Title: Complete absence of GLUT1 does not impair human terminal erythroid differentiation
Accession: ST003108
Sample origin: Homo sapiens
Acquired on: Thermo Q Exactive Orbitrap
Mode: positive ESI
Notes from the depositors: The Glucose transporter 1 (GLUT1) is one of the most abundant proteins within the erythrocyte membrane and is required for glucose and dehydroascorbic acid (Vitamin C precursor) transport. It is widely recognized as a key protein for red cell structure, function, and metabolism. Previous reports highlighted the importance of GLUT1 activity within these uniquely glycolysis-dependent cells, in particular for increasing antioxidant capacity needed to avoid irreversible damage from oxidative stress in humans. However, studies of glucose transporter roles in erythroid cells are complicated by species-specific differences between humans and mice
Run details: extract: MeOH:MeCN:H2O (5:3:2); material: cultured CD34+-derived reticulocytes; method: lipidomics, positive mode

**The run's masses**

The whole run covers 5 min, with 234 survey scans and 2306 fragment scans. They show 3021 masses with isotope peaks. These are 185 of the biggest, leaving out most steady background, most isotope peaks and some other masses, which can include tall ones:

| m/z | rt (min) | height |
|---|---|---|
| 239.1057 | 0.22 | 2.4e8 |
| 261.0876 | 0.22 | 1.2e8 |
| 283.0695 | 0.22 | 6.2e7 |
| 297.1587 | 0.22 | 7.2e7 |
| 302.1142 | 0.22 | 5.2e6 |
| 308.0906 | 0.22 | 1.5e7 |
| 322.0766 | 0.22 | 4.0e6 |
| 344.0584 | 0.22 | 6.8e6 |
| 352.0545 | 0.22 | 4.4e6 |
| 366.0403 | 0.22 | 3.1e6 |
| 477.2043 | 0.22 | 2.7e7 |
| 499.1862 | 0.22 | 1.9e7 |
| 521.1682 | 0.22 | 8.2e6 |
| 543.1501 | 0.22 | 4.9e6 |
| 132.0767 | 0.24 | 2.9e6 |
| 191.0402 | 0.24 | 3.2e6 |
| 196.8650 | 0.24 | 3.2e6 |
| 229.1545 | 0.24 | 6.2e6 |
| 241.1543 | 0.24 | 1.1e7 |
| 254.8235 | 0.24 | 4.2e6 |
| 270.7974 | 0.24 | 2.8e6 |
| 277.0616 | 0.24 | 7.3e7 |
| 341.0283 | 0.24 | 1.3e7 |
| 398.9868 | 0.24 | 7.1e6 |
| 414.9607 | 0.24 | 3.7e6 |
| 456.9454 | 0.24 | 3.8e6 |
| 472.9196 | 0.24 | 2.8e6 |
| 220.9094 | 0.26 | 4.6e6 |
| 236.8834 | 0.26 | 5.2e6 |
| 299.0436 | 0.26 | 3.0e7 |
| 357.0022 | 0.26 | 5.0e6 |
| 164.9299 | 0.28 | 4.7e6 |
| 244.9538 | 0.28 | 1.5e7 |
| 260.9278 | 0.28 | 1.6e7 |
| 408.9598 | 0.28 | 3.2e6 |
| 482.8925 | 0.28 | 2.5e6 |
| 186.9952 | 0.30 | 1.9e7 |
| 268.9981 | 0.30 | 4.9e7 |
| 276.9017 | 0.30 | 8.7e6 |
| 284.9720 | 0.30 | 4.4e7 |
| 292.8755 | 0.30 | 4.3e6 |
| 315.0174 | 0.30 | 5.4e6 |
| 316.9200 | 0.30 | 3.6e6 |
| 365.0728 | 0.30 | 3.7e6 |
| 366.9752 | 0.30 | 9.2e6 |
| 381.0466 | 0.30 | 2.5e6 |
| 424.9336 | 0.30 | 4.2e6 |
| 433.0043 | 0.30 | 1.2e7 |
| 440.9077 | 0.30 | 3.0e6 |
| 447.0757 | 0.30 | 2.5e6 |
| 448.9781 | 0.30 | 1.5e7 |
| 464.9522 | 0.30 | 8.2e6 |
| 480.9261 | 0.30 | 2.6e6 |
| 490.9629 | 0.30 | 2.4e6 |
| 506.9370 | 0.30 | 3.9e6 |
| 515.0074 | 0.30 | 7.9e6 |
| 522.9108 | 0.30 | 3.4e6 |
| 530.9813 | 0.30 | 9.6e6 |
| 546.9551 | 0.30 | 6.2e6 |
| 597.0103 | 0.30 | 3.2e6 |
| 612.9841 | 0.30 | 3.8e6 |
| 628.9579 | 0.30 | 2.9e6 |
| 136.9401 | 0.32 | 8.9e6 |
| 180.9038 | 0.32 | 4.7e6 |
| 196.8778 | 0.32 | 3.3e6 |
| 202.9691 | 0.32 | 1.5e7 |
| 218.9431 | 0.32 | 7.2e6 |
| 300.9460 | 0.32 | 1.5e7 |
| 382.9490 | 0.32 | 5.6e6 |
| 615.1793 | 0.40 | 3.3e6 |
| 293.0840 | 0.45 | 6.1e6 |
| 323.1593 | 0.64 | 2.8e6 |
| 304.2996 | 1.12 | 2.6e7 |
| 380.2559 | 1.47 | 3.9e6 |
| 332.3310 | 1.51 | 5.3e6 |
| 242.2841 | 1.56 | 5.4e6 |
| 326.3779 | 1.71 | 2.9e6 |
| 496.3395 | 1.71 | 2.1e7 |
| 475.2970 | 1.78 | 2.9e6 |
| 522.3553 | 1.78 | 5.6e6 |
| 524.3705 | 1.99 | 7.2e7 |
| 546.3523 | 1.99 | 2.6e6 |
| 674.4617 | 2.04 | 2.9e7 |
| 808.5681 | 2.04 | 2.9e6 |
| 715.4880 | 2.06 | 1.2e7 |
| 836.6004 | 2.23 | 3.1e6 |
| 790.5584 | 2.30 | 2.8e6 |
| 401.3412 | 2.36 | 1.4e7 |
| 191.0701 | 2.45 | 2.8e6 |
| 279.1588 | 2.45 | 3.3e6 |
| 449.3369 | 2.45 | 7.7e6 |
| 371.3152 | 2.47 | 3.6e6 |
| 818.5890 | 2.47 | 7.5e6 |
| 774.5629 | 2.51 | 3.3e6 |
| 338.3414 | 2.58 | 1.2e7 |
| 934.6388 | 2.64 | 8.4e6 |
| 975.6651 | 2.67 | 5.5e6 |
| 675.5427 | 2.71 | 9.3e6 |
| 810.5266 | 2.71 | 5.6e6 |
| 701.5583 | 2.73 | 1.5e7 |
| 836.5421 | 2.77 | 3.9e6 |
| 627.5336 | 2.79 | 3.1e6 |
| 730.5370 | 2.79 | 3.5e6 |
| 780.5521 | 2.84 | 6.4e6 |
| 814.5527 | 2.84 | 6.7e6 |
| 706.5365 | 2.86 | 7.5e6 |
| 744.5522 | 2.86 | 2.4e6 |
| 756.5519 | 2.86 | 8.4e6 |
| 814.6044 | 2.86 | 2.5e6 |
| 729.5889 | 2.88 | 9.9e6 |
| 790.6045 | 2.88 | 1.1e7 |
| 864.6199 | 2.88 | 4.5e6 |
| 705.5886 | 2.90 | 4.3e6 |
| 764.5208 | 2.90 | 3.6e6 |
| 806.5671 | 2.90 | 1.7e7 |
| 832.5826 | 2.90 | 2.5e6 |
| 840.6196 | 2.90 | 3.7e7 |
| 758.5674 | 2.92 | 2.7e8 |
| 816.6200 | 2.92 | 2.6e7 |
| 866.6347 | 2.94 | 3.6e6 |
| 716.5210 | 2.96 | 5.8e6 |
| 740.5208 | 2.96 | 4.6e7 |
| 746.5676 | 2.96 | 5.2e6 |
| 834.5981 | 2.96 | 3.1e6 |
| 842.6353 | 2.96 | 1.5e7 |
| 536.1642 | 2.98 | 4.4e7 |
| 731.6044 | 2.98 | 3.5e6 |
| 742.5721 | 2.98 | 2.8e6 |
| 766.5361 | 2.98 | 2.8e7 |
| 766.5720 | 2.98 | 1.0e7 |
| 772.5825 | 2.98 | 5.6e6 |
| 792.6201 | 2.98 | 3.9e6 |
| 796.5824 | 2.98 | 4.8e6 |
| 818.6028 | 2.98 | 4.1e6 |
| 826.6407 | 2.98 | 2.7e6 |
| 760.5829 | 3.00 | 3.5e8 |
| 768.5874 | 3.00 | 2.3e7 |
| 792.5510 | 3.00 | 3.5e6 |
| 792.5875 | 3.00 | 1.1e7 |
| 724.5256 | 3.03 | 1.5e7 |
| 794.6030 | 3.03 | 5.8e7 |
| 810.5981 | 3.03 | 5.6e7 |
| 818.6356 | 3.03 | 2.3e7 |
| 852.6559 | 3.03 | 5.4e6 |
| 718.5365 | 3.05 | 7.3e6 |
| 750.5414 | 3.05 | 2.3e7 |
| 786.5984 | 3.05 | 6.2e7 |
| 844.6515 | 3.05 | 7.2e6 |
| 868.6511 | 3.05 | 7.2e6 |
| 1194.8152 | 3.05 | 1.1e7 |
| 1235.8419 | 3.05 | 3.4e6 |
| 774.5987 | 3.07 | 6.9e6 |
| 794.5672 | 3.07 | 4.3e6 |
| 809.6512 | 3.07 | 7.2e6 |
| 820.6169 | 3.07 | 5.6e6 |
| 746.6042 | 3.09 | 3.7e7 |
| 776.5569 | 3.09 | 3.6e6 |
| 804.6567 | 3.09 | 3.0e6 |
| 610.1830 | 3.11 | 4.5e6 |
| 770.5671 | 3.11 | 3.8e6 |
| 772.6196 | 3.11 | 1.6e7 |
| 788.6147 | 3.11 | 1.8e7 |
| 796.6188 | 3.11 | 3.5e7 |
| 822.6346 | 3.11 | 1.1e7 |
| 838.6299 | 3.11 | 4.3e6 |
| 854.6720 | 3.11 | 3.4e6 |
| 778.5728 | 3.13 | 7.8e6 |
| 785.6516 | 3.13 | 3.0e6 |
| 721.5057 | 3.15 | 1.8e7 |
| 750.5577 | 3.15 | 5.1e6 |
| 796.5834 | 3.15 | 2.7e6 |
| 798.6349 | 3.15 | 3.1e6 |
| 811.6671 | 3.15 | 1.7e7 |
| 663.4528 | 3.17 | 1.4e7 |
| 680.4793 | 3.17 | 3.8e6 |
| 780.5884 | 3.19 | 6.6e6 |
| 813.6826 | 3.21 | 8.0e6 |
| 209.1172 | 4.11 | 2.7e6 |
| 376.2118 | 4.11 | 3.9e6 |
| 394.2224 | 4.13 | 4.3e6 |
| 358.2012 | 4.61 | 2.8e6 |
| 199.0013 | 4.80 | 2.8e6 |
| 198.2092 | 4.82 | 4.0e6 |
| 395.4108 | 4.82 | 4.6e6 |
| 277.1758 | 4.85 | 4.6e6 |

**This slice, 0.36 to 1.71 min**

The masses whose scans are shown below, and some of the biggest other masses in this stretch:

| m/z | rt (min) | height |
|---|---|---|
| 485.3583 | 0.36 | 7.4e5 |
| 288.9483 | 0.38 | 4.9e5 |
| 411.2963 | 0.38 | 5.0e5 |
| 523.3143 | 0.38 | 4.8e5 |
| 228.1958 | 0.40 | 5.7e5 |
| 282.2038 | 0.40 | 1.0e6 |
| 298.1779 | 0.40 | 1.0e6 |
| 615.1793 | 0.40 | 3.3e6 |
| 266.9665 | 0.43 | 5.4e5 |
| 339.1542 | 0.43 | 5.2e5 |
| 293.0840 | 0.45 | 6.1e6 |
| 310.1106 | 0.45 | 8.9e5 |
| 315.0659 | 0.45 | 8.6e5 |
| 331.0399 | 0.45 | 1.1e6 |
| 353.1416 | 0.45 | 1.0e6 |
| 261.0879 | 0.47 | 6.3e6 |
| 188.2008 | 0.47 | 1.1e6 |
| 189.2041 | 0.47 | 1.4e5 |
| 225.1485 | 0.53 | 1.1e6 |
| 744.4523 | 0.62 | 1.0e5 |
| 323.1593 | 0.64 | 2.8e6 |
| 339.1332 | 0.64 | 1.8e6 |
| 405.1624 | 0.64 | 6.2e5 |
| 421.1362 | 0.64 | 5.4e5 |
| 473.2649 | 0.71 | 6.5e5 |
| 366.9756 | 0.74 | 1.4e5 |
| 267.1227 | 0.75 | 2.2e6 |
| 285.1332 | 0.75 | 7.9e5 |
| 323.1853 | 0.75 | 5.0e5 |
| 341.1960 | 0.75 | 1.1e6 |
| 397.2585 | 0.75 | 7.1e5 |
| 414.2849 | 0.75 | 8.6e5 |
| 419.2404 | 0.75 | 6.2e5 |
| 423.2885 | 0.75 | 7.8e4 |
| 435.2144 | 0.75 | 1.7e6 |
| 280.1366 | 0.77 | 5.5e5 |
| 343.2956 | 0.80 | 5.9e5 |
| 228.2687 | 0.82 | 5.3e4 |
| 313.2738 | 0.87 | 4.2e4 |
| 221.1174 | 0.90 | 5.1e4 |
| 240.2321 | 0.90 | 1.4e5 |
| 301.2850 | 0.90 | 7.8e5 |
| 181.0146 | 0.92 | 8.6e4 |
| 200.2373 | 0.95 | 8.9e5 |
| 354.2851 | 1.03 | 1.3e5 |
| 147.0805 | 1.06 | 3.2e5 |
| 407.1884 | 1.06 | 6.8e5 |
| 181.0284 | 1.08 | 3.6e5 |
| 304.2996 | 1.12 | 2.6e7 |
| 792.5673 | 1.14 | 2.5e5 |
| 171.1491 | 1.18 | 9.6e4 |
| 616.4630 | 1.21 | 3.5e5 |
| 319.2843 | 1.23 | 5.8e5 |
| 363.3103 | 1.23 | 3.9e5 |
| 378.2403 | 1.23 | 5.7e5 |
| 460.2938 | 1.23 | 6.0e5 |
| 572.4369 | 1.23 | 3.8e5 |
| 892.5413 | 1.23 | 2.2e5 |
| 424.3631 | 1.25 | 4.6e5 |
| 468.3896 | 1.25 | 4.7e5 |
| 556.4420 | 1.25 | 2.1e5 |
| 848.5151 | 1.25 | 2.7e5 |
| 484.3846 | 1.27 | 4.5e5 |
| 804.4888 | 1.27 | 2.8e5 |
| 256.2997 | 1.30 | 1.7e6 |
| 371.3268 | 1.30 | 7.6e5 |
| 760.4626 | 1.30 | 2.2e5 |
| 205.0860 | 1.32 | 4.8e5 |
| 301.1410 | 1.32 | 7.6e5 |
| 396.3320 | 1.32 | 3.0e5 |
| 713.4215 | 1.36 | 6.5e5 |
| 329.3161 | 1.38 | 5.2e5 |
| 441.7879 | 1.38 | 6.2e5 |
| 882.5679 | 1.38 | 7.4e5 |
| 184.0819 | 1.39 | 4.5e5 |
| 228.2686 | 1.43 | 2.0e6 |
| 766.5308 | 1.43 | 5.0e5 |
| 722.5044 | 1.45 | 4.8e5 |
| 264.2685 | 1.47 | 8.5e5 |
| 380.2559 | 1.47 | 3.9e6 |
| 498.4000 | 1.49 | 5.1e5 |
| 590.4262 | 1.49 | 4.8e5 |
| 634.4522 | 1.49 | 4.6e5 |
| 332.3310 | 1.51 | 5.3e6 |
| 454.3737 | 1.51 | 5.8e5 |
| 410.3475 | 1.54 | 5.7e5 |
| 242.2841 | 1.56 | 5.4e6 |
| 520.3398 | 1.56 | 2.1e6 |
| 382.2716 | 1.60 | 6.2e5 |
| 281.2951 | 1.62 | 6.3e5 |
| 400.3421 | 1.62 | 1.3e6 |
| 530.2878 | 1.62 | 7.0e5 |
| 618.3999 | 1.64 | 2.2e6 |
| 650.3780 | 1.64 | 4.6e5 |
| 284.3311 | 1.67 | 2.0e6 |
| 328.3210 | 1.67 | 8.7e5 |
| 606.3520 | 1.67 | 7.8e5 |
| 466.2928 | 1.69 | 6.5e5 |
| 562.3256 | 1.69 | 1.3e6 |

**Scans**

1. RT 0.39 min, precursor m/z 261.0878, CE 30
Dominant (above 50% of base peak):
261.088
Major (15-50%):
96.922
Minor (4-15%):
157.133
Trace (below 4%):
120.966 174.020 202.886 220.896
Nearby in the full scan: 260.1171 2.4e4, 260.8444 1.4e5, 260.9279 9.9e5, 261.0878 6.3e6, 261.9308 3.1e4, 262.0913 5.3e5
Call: Best ion formula, uncertain: C8H18N2NaO4S+.

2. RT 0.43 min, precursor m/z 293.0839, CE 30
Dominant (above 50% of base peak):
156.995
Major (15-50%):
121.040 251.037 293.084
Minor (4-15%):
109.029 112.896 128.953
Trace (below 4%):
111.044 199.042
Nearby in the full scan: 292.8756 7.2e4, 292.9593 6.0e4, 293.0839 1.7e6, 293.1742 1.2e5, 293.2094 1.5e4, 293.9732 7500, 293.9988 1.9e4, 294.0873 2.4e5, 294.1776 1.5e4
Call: [M+H]+ of C15H16O4S: 4-((4-Isopropoxyphenyl)sulfonyl)phenol, CC(C)Oc1ccc(S(=O)(=O)c2ccc(O)cc2)cc1. Estimated probability 0.91.
Peaks:
- 293.084 = precursor
- 251.037 = C12H11O4S+ (loss of C3H6)
- 156.995 = C6H5O3S+ (*S(=O)(=O)c1ccc(O)cc1)
- 109.029 = C6H5O2+
Ranked candidates for C15H16O4S [M+H]+:
- 4-((4-Isopropoxyphenyl)sulfonyl)phenol, CC(C)Oc1ccc(S(=O)(=O)c2ccc(O)cc2)cc1, p=91%
- not listed, p=9%

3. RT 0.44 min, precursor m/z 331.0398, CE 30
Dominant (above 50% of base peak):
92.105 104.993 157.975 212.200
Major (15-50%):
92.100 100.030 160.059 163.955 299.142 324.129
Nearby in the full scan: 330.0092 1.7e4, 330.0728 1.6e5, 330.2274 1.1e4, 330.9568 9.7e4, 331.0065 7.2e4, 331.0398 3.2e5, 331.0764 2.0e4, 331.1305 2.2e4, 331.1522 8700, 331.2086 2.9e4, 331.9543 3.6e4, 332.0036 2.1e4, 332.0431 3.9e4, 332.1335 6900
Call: Elutes with scan 2, and together they fit one molecule, C15H16O4S, as [M+H]+ there and [M+K]+ here. That would make the ion C15H16KO4S+.

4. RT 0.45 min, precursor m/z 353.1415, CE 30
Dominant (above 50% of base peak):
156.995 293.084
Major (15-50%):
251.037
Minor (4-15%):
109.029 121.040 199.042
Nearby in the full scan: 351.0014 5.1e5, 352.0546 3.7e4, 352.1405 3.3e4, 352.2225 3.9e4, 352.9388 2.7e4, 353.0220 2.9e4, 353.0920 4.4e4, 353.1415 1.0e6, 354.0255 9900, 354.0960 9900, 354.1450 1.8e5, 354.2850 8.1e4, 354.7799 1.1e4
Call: Ranked ion formulas (unconfirmed): C20H22N2O2P+ 0.25. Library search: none.

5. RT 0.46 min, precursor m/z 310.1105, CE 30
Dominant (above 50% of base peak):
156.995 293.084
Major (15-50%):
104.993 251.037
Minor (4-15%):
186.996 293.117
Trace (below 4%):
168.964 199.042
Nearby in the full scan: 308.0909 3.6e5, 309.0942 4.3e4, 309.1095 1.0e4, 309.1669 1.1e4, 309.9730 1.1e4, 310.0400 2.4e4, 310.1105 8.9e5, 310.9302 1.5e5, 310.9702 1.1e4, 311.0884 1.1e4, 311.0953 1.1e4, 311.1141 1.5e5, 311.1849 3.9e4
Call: Elutes with scan 2, and together they fit one molecule, C15H16O4S, as [M+H]+ there and [M+NH4]+ here. [M+NH4]+ of C15H16O4S; best candidate, uncertain: 4-((4-Isopropoxyphenyl)sulfonyl)phenol, CC(C)Oc1ccc(S(=O)(=O)c2ccc(O)cc2)cc1. Estimated probability 0.59.
Peaks:
- 293.084 = C15H17O4S+ (loss of NH3)
- 251.037 = C12H11O4S+ (loss of C3H9N)
- 156.995 = C6H5O3S+
Ranked candidates for C15H16O4S [M+NH4]+:
- 4-((4-Isopropoxyphenyl)sulfonyl)phenol, CC(C)Oc1ccc(S(=O)(=O)c2ccc(O)cc2)cc1, p=59%
- not listed, p=41%

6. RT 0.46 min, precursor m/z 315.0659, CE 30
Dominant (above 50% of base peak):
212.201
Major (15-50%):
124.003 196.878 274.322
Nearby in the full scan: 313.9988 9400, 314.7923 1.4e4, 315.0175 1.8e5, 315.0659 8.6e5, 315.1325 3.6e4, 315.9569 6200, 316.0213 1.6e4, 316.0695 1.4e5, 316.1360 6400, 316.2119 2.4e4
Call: Comes out with scan 2, and together they fit one molecule, C15H16O4S, as [M+H]+ there and [M+Na]+ here. The ion is then C15H16NaO4S+.

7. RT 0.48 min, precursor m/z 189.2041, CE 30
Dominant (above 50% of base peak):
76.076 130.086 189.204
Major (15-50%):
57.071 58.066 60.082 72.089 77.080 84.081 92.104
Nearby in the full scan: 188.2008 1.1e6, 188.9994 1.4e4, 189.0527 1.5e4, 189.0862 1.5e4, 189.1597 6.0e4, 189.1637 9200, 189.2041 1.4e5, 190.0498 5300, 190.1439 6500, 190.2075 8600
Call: No formula scored well. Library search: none. The spectrum may be mixed.

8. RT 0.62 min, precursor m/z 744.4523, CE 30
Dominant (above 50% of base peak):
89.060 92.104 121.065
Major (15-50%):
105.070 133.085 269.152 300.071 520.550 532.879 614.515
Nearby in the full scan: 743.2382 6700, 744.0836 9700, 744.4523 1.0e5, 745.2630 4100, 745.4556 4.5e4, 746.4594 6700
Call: Low-mass fragments fit 105.070 C8H9+, 89.060 C4H9O2+. Commonly read as 89.060 (polyethylene glycol unit), though other structures fit. No formula scored well. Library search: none.

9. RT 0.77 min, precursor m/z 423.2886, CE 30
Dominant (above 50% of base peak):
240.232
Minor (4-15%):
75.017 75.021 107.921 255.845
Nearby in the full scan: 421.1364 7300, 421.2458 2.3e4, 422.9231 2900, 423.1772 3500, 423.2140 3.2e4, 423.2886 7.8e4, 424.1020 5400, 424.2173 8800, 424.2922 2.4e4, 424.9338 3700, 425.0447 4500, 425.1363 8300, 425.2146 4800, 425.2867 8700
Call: Likely CCCCCCCCCCCC(=O)NCCC[N+](C)(C)CC(O)CS(=O)(=O)[O-] or a close isomer (C20H42N2O5S, [M+H]+). Estimated probability 0.70. Class: Fatty Acyls.
Peaks:
- 240.232 = C15H30NO+

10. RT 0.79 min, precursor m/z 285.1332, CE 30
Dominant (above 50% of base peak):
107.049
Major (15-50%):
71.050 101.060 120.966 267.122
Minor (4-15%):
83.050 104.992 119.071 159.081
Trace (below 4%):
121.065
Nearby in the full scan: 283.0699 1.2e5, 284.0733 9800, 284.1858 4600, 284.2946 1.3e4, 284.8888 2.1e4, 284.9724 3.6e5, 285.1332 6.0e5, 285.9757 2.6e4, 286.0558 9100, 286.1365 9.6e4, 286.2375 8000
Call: Composition C14H21O6+; not identified further. Estimated probability 1.00.
Peaks:
- 267.122 = C14H19O5+ (loss of H2O)
- 159.081 = C11H11O+
- 119.071 = C5H11O3+
- 107.049 = C7H7O+
- 101.060 = C5H9O2+
- 83.050 = C5H7O+
- 71.050 = C4H7O+

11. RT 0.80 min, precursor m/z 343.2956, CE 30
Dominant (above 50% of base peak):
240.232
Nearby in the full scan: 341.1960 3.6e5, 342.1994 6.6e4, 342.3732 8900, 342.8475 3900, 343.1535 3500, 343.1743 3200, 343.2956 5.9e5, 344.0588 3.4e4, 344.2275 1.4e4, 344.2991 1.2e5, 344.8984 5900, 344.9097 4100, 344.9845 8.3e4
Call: Composition C19H39N2O3+; not identified further. Estimated probability 1.00. Class: Carboxylic acids and derivatives.
Peaks:
- 240.232 = C15H30NO+

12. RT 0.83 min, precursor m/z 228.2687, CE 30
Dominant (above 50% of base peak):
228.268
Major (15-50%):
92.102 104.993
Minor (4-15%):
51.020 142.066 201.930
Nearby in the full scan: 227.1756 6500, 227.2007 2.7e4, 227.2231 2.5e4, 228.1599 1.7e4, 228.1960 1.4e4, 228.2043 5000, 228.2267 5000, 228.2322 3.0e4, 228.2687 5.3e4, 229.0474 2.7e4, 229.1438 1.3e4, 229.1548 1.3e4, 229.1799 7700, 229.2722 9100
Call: Best ion formula, uncertain: C15H34N+. The spectrum may be mixed.

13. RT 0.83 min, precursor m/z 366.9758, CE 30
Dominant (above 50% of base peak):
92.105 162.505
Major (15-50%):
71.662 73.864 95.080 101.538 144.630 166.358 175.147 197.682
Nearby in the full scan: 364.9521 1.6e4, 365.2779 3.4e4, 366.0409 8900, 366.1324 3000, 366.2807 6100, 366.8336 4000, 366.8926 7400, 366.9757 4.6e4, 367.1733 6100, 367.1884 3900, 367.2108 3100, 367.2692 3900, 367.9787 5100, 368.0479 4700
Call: Likely salt cluster ion: C6H12O10PNa4+. A better scan would help confirm this. Estimated probability 0.84.

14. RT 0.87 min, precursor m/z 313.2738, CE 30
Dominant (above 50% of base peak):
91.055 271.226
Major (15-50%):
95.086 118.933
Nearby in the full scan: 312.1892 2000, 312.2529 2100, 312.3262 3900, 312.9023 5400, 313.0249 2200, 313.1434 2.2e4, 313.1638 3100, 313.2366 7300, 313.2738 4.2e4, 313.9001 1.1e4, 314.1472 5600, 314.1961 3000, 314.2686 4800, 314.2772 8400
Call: Composition C19H37O3+; not identified further. Estimated probability 0.98.
Peaks:
- 95.086 = C7H11+
- 91.055 = C7H7+

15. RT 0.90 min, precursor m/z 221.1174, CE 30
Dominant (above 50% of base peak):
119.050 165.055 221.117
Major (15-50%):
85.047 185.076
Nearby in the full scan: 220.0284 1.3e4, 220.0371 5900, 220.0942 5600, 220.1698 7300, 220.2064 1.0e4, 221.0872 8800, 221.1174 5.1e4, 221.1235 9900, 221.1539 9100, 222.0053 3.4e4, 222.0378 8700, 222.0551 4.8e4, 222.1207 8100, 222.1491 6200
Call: Composition C13H17O3+; not identified further. Estimated probability 0.95.
Peaks:
- 221.117 = precursor
- 165.055 = C9H9O3+ (loss of C4H8)
- 119.050 = C8H7O+

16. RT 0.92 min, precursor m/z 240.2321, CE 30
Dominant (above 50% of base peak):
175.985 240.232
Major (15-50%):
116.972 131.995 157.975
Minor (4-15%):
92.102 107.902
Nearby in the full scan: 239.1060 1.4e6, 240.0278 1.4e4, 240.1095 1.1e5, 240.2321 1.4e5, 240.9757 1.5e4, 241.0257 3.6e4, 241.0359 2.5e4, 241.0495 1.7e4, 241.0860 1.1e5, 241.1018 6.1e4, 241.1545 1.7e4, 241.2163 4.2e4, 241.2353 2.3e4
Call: Best ion formula, uncertain: C15H30NO+. Possibly formed in the source. The spectrum may be mixed.

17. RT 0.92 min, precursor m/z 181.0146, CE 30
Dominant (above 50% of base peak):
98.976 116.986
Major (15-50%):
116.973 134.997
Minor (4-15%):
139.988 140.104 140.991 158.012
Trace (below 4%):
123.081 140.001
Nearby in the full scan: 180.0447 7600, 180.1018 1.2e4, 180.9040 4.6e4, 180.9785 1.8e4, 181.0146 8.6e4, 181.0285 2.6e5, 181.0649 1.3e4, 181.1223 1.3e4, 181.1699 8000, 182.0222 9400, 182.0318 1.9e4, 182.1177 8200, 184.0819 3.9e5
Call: Likely inorganic or metal-containing ion. Estimated probability 0.80. The spectrum may be mixed.

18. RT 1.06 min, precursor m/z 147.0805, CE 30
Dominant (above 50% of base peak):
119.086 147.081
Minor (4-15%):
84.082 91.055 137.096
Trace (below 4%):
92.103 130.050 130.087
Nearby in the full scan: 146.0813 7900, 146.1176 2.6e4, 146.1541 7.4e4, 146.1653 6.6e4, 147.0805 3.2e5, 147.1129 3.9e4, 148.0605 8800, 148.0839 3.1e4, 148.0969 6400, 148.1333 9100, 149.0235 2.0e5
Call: Best ion formula, uncertain: C10H11O+. The call may need more than this one scan. Estimated probability 0.84.
Peaks:
- 147.081 = precursor
- 119.086 = C9H11+ (loss of CO)
- 91.055 = C7H7+ (loss of C3H4O)
Ranked candidates for C10H12O2 [M+H-H2O]+:
- 2,4,6-trimethylbenzoic acid, Cc1cc(C)c(C(=O)O)c(C)c1, p=26%
- not listed, p=74%

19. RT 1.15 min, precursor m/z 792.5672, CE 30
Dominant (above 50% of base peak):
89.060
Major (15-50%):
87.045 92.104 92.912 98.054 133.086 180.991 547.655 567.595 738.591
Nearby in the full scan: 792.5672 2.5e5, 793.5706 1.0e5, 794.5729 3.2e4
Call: Best ion formula, uncertain: C38H82NO15+.

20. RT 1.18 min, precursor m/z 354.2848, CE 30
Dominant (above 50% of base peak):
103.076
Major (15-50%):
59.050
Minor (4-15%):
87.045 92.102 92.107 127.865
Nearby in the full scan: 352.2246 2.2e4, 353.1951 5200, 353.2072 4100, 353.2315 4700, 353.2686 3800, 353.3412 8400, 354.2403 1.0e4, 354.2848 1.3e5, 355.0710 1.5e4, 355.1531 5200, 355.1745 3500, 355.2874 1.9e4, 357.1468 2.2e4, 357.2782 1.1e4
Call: Likely formula C17H36O6 ([M+NH4]+, ion C17H40NO6+). Estimated probability 0.91.
Peaks:
- 103.076 = C5H11O2+
- 87.045 = C4H7O2+
- 59.050 = C3H7O+
Ranked candidates for C17H36O6 [M+NH4]+:
- CCCCOCCOCCOCOCCOCCOCCCC, p=27%
- not listed, p=73%

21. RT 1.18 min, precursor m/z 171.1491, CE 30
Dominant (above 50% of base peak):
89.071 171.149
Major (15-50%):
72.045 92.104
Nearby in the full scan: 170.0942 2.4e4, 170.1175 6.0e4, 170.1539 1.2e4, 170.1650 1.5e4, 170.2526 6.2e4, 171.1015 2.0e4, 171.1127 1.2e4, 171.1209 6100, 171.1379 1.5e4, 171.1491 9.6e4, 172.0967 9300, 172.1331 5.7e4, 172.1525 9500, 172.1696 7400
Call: Composition C9H19N2O+; not identified further. Estimated probability 0.96.
Peaks:
- 171.149 = precursor
- 89.071 = C3H9N2O+ (loss of C6H10)
- 72.045 = C3H6NO+ (loss of C6H13N)
Ranked candidates for C9H18N2O [M+H]+:
- 3-Cyclohexyl-1,1-dimethylurea, CN(C)C(=O)NC1CCCCC1, p=30%
- 3-butyl-2,3,6,7-tetrahydro-1,4-oxazepin-5-amine, CCCCC1COCCC(N)=N1, p=6%
- not listed, p=64%

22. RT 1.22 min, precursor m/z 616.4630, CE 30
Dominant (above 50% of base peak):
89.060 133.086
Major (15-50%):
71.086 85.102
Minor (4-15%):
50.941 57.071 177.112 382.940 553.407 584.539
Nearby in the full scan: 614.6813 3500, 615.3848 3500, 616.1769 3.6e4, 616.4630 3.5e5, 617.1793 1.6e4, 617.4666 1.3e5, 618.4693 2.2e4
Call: Likely formula C30H62O11 ([M+NH4]+, ion C30H66NO11+). Estimated probability 0.94.
Peaks:
- 177.112 = C8H17O4+
- 133.086 = C6H13O3+
- 89.060 = C4H9O2+
- 85.102 = C6H13+
- 71.086 = C5H11+
- 57.071 = C4H9+
Ranked candidates for C30H62O11 [M+NH4]+:
- CCCCCCCCCCOCCOCCOCCOCCOCCOCCOCCOCCOCCOCCO, p=46%
- not listed, p=54%

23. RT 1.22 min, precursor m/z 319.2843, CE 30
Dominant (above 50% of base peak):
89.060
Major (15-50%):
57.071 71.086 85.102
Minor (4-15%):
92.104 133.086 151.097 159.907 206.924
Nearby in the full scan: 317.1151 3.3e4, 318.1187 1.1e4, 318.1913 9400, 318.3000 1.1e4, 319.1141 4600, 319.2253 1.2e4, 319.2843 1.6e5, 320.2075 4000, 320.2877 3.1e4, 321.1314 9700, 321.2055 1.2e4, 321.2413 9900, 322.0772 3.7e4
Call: Neutral formula C18H38O4 ([M+H]+); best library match Triethylene Glycol Monododecyl Ether, SMILES C(CC)CCCCCCCCCOCCOCCOCCO. The spectrum does not place double bonds or branches.
Peaks:
- 151.097 = C6H15O4+
- 85.102 = C6H13+
- 71.086 = C5H11+
- 57.071 = C4H9+

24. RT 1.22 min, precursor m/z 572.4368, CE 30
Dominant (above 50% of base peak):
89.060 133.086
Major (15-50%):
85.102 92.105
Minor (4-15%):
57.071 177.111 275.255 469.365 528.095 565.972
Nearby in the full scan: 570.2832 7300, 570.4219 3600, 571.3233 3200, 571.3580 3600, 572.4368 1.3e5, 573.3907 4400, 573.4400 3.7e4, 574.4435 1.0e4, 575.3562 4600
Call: Likely formula C28H58O10 ([M+NH4]+, ion C28H62NO10+). Estimated probability 0.92.
Peaks:
- 133.086 = C6H13O3+
- 89.060 = C4H9O2+
- 85.102 = C6H13+
- 57.071 = C4H9+
Ranked candidates for C28H58O10 [M+NH4]+:
- CCCCCCCCCCOCCOCCOCCOCCOCCOCCOCCOCCOCCO, p=13%
- CCCCCCC(CCC)OCCOCCOCCOCCOCCOCCOCCOCCOCCO, p=5%
- CCCCCCCCC(C)OCCOCCOCCOCCOCCOCCOCCOCCOCCO (in silico), p=4%
- not listed, p=78%

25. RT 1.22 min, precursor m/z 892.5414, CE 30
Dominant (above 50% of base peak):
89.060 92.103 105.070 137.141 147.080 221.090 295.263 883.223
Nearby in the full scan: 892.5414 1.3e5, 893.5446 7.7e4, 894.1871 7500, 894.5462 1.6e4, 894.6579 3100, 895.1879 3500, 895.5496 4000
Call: Best ion formula, uncertain: C48H78NO14+. Estimated probability 0.74.
Peaks:
- 295.263 = C19H35O2+
- 147.080 = C10H11O+
- 105.070 = C8H9+

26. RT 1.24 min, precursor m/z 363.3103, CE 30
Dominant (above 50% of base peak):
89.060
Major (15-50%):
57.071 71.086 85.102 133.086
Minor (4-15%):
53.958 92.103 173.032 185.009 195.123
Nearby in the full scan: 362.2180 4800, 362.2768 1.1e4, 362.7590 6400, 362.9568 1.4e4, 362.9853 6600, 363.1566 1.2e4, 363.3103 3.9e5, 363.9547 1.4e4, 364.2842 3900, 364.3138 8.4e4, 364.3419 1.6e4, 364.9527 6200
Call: Tentative: 3,6,9,12-Tetraoxatetracosan-1-ol (C20H42O5, [M+H]+), CCCCCCCCCCCCOCCOCCOCCOCCO, or a close isomer. Branching and double-bond position are not determined by this spectrum.
Peaks:
- 195.123 = C8H19O5+
- 85.102 = C6H13+
- 71.086 = C5H11+
- 57.071 = C4H9+

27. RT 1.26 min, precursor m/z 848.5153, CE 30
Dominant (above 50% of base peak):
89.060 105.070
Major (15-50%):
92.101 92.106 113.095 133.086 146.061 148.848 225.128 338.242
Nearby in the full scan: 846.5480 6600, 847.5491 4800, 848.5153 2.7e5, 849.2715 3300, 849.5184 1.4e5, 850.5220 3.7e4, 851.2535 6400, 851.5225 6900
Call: Best ion formula, uncertain: C46H74NO13+. Estimated probability 0.51.
Peaks:
- 225.128 = C16H17O+
- 105.070 = C8H9+

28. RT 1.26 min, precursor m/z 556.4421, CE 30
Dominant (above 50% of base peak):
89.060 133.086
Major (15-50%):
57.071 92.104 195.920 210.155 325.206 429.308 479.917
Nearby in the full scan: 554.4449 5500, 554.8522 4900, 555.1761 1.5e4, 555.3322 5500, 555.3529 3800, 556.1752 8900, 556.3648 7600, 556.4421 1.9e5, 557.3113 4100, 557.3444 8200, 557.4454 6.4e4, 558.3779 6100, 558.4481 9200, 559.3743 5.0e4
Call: Likely formula C28H58O9 ([M+NH4]+, ion C28H62NO9+). Estimated probability 0.92. Class: Organooxygen compounds.
Peaks:
- 133.086 = C6H13O3+
- 89.060 = C4H9O2+
- 57.071 = C4H9+
Ranked candidates for C28H58O9 [M+NH4]+:
- Octaethylene glycol monododecyl ether, CCCCCCCCCCCCOCCOCCOCCOCCOCCOCCOCCOCCO, p=49%
- CCCCCCOCCOCCOCCOCCOCCOCCOCCOCCOCCCCCC, p=15%
- CCCCCCCCOCCOCCOCCOCCOCCOCCOCCOCCOCCCC, p=7%
- CCCCCCCOCCOCCOCCOCCOCCOCCOCCOCCOCCCCC, p=5%
- not listed, p=24%

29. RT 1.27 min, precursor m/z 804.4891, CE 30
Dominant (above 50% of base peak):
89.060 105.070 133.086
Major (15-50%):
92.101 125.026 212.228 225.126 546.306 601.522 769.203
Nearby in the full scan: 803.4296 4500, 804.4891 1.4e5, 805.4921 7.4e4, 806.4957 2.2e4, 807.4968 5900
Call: Best ion formula, uncertain: C44H70NO12+. Estimated probability 0.60.
Peaks:
- 546.306 = C30H44NO8+
- 105.070 = C8H9+
Ranked candidates for C44H69NO12 [M+H]+:
- Antibiotic X-14667A, COC(C(C)C(=O)O)C(C)C1OC2(CCC(C)(C3CCC(C)(C4OC(C5OC(O)(COC(=O)NCCc6ccccc6)C(C)CC5C)CC4C)O3)O2)CC(O)C1C, p=34%
- COC(C(C)C(=O)O)C(C)C1OC2(CCC(C)(C3CCC(C)(C4OC(C5OC(O)(COC(=O)NC(C)c6ccccc6)C(C)CC5C)CC4C)O3)O2)CC(O)C1C, p=8%
- COC(C(C)C(=O)O)C(C)C1OC2(CCC(C)(C3CCC(C)(C4OC(C5OC(O)(COC(=O)NCc6ccc(C)cc6)C(C)CC5C)CC4C)O3)O2)CC(O)C1C, p=6%
- CCC1(C2OC(C3OC(O)(COC(=O)Nc4ccc(C)cc4)C(C)CC3C)CC2C)CCC(C2(C)CCC3(CC(O)C(C)C(C(C)C(OC)C(C)C(=O)O)O3)O2)O1, p=5%
- not listed, p=47%

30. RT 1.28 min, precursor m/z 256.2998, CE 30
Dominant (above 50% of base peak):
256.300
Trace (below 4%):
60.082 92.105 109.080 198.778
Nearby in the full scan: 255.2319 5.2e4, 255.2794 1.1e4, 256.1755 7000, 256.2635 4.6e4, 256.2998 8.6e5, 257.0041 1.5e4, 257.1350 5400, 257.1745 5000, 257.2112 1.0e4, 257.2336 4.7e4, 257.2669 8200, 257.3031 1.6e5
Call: Composition C17H38N+; not identified further. Estimated probability 1.00.
Peaks:
- 256.300 = precursor
- 60.082 = C3H10N+

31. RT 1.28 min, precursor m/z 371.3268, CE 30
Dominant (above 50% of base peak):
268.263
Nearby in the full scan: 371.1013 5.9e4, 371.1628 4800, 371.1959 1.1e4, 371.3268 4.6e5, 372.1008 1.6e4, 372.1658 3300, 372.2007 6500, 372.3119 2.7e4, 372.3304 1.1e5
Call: Composition C21H43N2O3+; not identified further. Estimated probability 1.00.
Peaks:
- 268.263 = C17H34NO+

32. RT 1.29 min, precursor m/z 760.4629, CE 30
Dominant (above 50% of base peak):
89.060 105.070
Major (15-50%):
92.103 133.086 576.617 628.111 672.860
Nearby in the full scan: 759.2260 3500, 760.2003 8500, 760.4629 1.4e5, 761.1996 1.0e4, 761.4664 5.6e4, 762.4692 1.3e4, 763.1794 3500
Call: Low-mass fragments fit 133.086 C6H13O3+, 105.070 C8H9+, 89.060 C4H9O2+. Commonly read as 133.086 (polyethylene glycol unit), 89.060 (polyethylene glycol unit), though other structures fit. No formula scored well. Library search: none.

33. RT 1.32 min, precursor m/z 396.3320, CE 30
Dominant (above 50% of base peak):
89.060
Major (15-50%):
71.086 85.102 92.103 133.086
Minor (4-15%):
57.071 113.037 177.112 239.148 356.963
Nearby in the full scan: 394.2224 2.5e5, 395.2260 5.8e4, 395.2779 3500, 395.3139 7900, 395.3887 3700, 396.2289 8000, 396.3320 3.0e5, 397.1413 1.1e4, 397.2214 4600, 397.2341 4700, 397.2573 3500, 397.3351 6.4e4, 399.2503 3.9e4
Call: Likely formula C20H42O6 ([M+NH4]+, ion C20H46NO6+). Estimated probability 0.94.
Peaks:
- 177.112 = C8H17O4+
- 133.086 = C6H13O3+
- 89.060 = C4H9O2+
- 85.102 = C6H13+
- 71.086 = C5H11+
- 57.071 = C4H9+
Ranked candidates for C20H42O6 [M+NH4]+:
- 2-[2-[2-[2-(2-decoxyethoxy)ethoxy]ethoxy]ethoxy]ethanol, CCCCCCCCCCOCCOCCOCCOCCOCCO, p=52%
- CCCCC(C)CCCCOCCOCCOCCOCCOCCO, p=6%
- CCCCCCC(C)CCOCCOCCOCCOCCOCCO, p=5%
- CC(C)CCCCCCCOCCOCCOCCOCCOCCO, p=4%
- CCCCCC(C)CCCOCCOCCOCCOCCOCCO, p=4%
- not listed, p=29%

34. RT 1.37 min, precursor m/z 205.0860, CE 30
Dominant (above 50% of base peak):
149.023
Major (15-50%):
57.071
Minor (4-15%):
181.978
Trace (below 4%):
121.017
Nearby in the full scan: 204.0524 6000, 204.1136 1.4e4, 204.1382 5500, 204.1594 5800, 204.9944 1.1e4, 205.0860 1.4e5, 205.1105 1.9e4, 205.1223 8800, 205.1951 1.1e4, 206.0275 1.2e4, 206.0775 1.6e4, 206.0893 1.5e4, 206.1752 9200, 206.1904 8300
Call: Composition C12H13O3+; not identified further. Estimated probability 0.99.
Peaks:
- 149.023 = C8H5O3+ (loss of C4H8)
- 57.071 = C4H9+

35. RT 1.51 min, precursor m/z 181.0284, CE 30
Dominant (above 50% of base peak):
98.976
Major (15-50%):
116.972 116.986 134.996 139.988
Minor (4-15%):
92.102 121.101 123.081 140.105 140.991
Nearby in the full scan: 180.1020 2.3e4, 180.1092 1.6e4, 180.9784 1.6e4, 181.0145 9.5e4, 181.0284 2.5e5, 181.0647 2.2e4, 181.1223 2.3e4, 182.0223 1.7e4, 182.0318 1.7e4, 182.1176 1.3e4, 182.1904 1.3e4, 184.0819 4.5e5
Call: Likely inorganic or metal-containing ion. Estimated probability 0.80.

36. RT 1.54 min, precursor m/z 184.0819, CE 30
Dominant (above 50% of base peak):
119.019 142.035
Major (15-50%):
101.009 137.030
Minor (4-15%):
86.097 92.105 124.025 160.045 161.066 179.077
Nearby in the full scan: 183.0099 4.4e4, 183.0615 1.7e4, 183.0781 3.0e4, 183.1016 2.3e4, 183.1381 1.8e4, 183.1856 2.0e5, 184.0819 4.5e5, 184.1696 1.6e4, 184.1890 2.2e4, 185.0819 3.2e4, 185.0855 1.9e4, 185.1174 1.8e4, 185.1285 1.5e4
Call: Likely magnesium adduct ion: MgC7H14NO3+. Estimated probability 0.67.

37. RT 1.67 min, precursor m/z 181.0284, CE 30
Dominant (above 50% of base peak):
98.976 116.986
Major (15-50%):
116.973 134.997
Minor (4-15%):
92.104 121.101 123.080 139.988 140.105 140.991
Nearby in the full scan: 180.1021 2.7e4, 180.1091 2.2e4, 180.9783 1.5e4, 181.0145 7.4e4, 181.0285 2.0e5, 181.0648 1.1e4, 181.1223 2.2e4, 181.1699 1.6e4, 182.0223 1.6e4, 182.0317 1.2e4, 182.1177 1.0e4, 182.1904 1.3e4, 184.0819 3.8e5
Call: Likely inorganic or metal-containing ion. Estimated probability 0.80.

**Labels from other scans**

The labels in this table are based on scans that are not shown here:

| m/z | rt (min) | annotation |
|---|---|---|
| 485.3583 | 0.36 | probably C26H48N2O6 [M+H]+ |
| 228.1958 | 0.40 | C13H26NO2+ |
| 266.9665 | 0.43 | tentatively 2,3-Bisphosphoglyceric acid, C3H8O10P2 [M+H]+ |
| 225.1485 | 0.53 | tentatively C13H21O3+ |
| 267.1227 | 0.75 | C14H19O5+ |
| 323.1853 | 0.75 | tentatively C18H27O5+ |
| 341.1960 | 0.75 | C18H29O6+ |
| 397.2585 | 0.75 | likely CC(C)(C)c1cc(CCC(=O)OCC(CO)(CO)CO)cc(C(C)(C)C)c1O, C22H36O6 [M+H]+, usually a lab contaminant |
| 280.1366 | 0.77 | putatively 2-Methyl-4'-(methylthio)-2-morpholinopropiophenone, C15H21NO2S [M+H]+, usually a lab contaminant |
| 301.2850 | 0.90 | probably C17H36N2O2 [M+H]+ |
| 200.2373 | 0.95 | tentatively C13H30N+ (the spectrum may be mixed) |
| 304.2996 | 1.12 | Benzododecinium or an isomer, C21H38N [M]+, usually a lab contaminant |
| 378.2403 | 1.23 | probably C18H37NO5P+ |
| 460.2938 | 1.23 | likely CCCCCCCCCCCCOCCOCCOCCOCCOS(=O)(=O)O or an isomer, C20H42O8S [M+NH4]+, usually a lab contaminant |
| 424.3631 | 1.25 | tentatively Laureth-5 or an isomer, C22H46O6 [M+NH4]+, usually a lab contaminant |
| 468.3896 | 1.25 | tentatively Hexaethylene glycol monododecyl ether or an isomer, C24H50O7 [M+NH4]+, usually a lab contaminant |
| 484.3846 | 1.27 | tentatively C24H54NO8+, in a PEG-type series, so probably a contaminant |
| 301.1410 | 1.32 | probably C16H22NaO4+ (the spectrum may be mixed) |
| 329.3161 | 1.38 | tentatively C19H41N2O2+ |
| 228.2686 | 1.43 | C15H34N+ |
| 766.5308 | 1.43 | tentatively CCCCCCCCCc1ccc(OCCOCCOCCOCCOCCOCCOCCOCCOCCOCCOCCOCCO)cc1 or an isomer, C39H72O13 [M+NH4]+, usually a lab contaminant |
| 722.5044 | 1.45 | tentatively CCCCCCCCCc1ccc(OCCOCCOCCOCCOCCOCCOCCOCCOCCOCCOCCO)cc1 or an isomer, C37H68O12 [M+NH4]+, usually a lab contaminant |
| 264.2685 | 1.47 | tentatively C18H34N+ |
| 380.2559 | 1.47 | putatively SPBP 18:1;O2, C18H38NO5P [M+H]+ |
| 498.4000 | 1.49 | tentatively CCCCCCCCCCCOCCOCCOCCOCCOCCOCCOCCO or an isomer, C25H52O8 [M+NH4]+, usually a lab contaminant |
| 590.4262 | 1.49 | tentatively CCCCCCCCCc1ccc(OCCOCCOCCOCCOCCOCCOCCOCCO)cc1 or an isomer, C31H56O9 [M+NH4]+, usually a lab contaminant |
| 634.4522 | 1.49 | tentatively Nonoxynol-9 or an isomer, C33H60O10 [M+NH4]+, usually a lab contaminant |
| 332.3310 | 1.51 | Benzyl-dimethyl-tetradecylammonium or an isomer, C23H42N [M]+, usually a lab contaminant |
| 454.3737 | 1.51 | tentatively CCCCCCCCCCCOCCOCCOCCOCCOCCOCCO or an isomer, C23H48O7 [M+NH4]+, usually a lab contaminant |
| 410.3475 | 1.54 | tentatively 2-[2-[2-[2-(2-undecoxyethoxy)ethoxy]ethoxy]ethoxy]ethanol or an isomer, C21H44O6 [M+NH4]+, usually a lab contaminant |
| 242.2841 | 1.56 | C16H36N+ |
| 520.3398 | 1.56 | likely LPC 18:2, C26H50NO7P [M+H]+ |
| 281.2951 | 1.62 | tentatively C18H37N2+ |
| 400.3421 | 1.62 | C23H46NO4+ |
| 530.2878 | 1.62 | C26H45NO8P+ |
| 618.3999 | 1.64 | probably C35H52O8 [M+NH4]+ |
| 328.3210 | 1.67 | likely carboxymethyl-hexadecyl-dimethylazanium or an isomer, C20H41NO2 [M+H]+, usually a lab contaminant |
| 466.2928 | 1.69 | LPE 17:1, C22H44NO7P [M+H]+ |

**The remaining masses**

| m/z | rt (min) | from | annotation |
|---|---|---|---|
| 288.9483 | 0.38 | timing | probably [M+Na]+ of the molecule that gives 266.9665 (tentatively 2,3-Bisphosphoglyceric acid) |
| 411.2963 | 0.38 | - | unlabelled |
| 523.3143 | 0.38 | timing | probably [M+K]+ of the molecule that gives 485.3583 (C26H48N2O6) |
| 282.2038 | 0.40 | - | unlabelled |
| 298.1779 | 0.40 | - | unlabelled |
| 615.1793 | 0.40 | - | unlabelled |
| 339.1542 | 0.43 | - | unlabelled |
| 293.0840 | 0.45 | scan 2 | 4-((4-Isopropoxyphenyl)sulfonyl)phenol, C15H16O4S [M+H]+, usually a lab contaminant |
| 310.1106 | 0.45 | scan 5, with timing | probably [M+NH4]+ of the molecule that gives 293.0840 (4-((4-Isopropoxyphenyl)sulfonyl)phenol), usually a lab contaminant |
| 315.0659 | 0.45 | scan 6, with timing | probably [M+Na]+ of the molecule that gives 293.0840 (4-((4-Isopropoxyphenyl)sulfonyl)phenol), usually a lab contaminant |
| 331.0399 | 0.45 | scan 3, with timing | probably [M+K]+ of the molecule that gives 293.0840 (4-((4-Isopropoxyphenyl)sulfonyl)phenol), usually a lab contaminant |
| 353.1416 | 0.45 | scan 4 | unlabelled |
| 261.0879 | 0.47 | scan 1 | tentatively C8H18N2NaO4S+ |
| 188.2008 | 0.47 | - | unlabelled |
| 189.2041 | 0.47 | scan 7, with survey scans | probably an isotope peak of 188.2008 |
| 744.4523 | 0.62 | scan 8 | unlabelled |
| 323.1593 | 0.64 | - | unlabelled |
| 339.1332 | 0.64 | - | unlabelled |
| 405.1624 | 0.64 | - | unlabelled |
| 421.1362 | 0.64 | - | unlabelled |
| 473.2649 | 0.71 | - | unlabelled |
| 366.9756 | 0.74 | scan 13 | probably a salt cluster ion |
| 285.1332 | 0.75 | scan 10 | C14H21O6+ |
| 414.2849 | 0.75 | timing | probably [M+NH4]+ of the molecule that gives 397.2585 (C22H36O6), usually a lab contaminant |
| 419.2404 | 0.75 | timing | probably [M+Na]+ of the molecule that gives 397.2585 (C22H36O6), usually a lab contaminant |
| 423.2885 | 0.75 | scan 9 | likely CCCCCCCCCCCC(=O)NCCC[N+](C)(C)CC(O)CS(=O)(=O)[O-] or an isomer, C20H42N2O5S [M+H]+, usually a lab contaminant |
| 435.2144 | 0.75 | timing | probably [M+K]+ of the molecule that gives 397.2585 (C22H36O6), usually a lab contaminant |
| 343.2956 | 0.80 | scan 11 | C19H39N2O3+ |
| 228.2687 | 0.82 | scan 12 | tentatively C15H34N+ (the spectrum may be mixed) |
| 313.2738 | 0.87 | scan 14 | C19H37O3+ |
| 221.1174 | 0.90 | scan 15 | C13H17O3+ |
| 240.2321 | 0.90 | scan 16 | tentatively C15H30NO+ (the spectrum may be mixed) |
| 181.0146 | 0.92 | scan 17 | probably an inorganic or metal-containing ion |
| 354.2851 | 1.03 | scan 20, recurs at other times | probably C17H36O6 [M+NH4]+ (perhaps background, or a peak's tail) |
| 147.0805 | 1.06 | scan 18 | tentatively C10H11O+ |
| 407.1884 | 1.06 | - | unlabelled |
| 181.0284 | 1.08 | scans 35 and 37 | probably an inorganic or metal-containing ion |
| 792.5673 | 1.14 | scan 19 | tentatively C38H82NO15+, in a PEG-type series, so probably a contaminant |
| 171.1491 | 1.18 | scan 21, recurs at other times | C9H19N2O+ (perhaps background, or a peak's tail) |
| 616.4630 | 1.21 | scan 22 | probably C30H62O11 [M+NH4]+, in a PEG-type series, so probably a contaminant |
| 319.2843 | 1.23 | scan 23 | putatively Triethylene Glycol Monododecyl Ether or an isomer, C18H38O4 [M+H]+, usually a lab contaminant |
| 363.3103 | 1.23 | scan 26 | tentatively 3,6,9,12-Tetraoxatetracosan-1-ol or an isomer, C20H42O5 [M+H]+, usually a lab contaminant |
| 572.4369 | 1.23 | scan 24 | probably C28H58O10 [M+NH4]+, in a PEG-type series, so probably a contaminant |
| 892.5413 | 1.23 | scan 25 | tentatively C48H78NO14+, in a PEG-type series, so probably a contaminant |
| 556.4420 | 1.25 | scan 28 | probably C28H58O9 [M+NH4]+, in a PEG-type series, so probably a contaminant |
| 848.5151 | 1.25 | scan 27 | tentatively C46H74NO13+, in a PEG-type series, so probably a contaminant |
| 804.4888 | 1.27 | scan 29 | tentatively C44H70NO12+, in a PEG-type series, so probably a contaminant |
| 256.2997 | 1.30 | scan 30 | C17H38N+ |
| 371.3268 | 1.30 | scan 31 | C21H43N2O3+ |
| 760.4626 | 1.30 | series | probably an ethoxylated polymer, one of a series with steps of C2H4O |
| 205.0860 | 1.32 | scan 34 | C12H13O3+ |
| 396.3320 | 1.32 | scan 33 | probably C20H42O6 [M+NH4]+, in a PEG-type series, so probably a contaminant |
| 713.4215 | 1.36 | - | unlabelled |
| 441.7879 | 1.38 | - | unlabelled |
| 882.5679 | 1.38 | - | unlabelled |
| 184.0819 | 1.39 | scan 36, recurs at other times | probably a magnesium adduct ion (perhaps background, or a peak's tail) |
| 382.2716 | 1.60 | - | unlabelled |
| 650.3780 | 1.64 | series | probably an ethoxylated polymer, one of a series with steps of C2H4O |
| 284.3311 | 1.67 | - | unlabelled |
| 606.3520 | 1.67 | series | probably an ethoxylated polymer, one of a series with steps of C2H4O |
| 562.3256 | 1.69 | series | probably an ethoxylated polymer, one of a series with steps of C2H4O |

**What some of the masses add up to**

- At 0.36 min, 2 masses probably come from one molecule, C26H48N2O6: 485.3583 [M+H]+ and 523.3143 [M+K]+.
- At 0.43 min, 2 masses probably come from one molecule, tentatively 2,3-Bisphosphoglyceric acid (C3H8O10P2): 266.9665 [M+H]+ and 288.9483 [M+Na]+.
- At 0.45 min, 4 masses probably come from one molecule, 4-((4-Isopropoxyphenyl)sulfonyl)phenol (C15H16O4S), usually a lab contaminant: 293.0840 [M+H]+, 315.0659 [M+Na]+, 310.1106 [M+NH4]+ and 331.0399 [M+K]+.
- At 0.75 min, 4 masses probably come from one molecule, likely CC(C)(C)c1cc(CCC(=O)OCC(CO)(CO)CO)cc(C(C)(C)C)c1O (C22H36O6), usually a lab contaminant: 397.2585 [M+H]+, 419.2404 [M+Na]+, 414.2849 [M+NH4]+ and 435.2144 [M+K]+.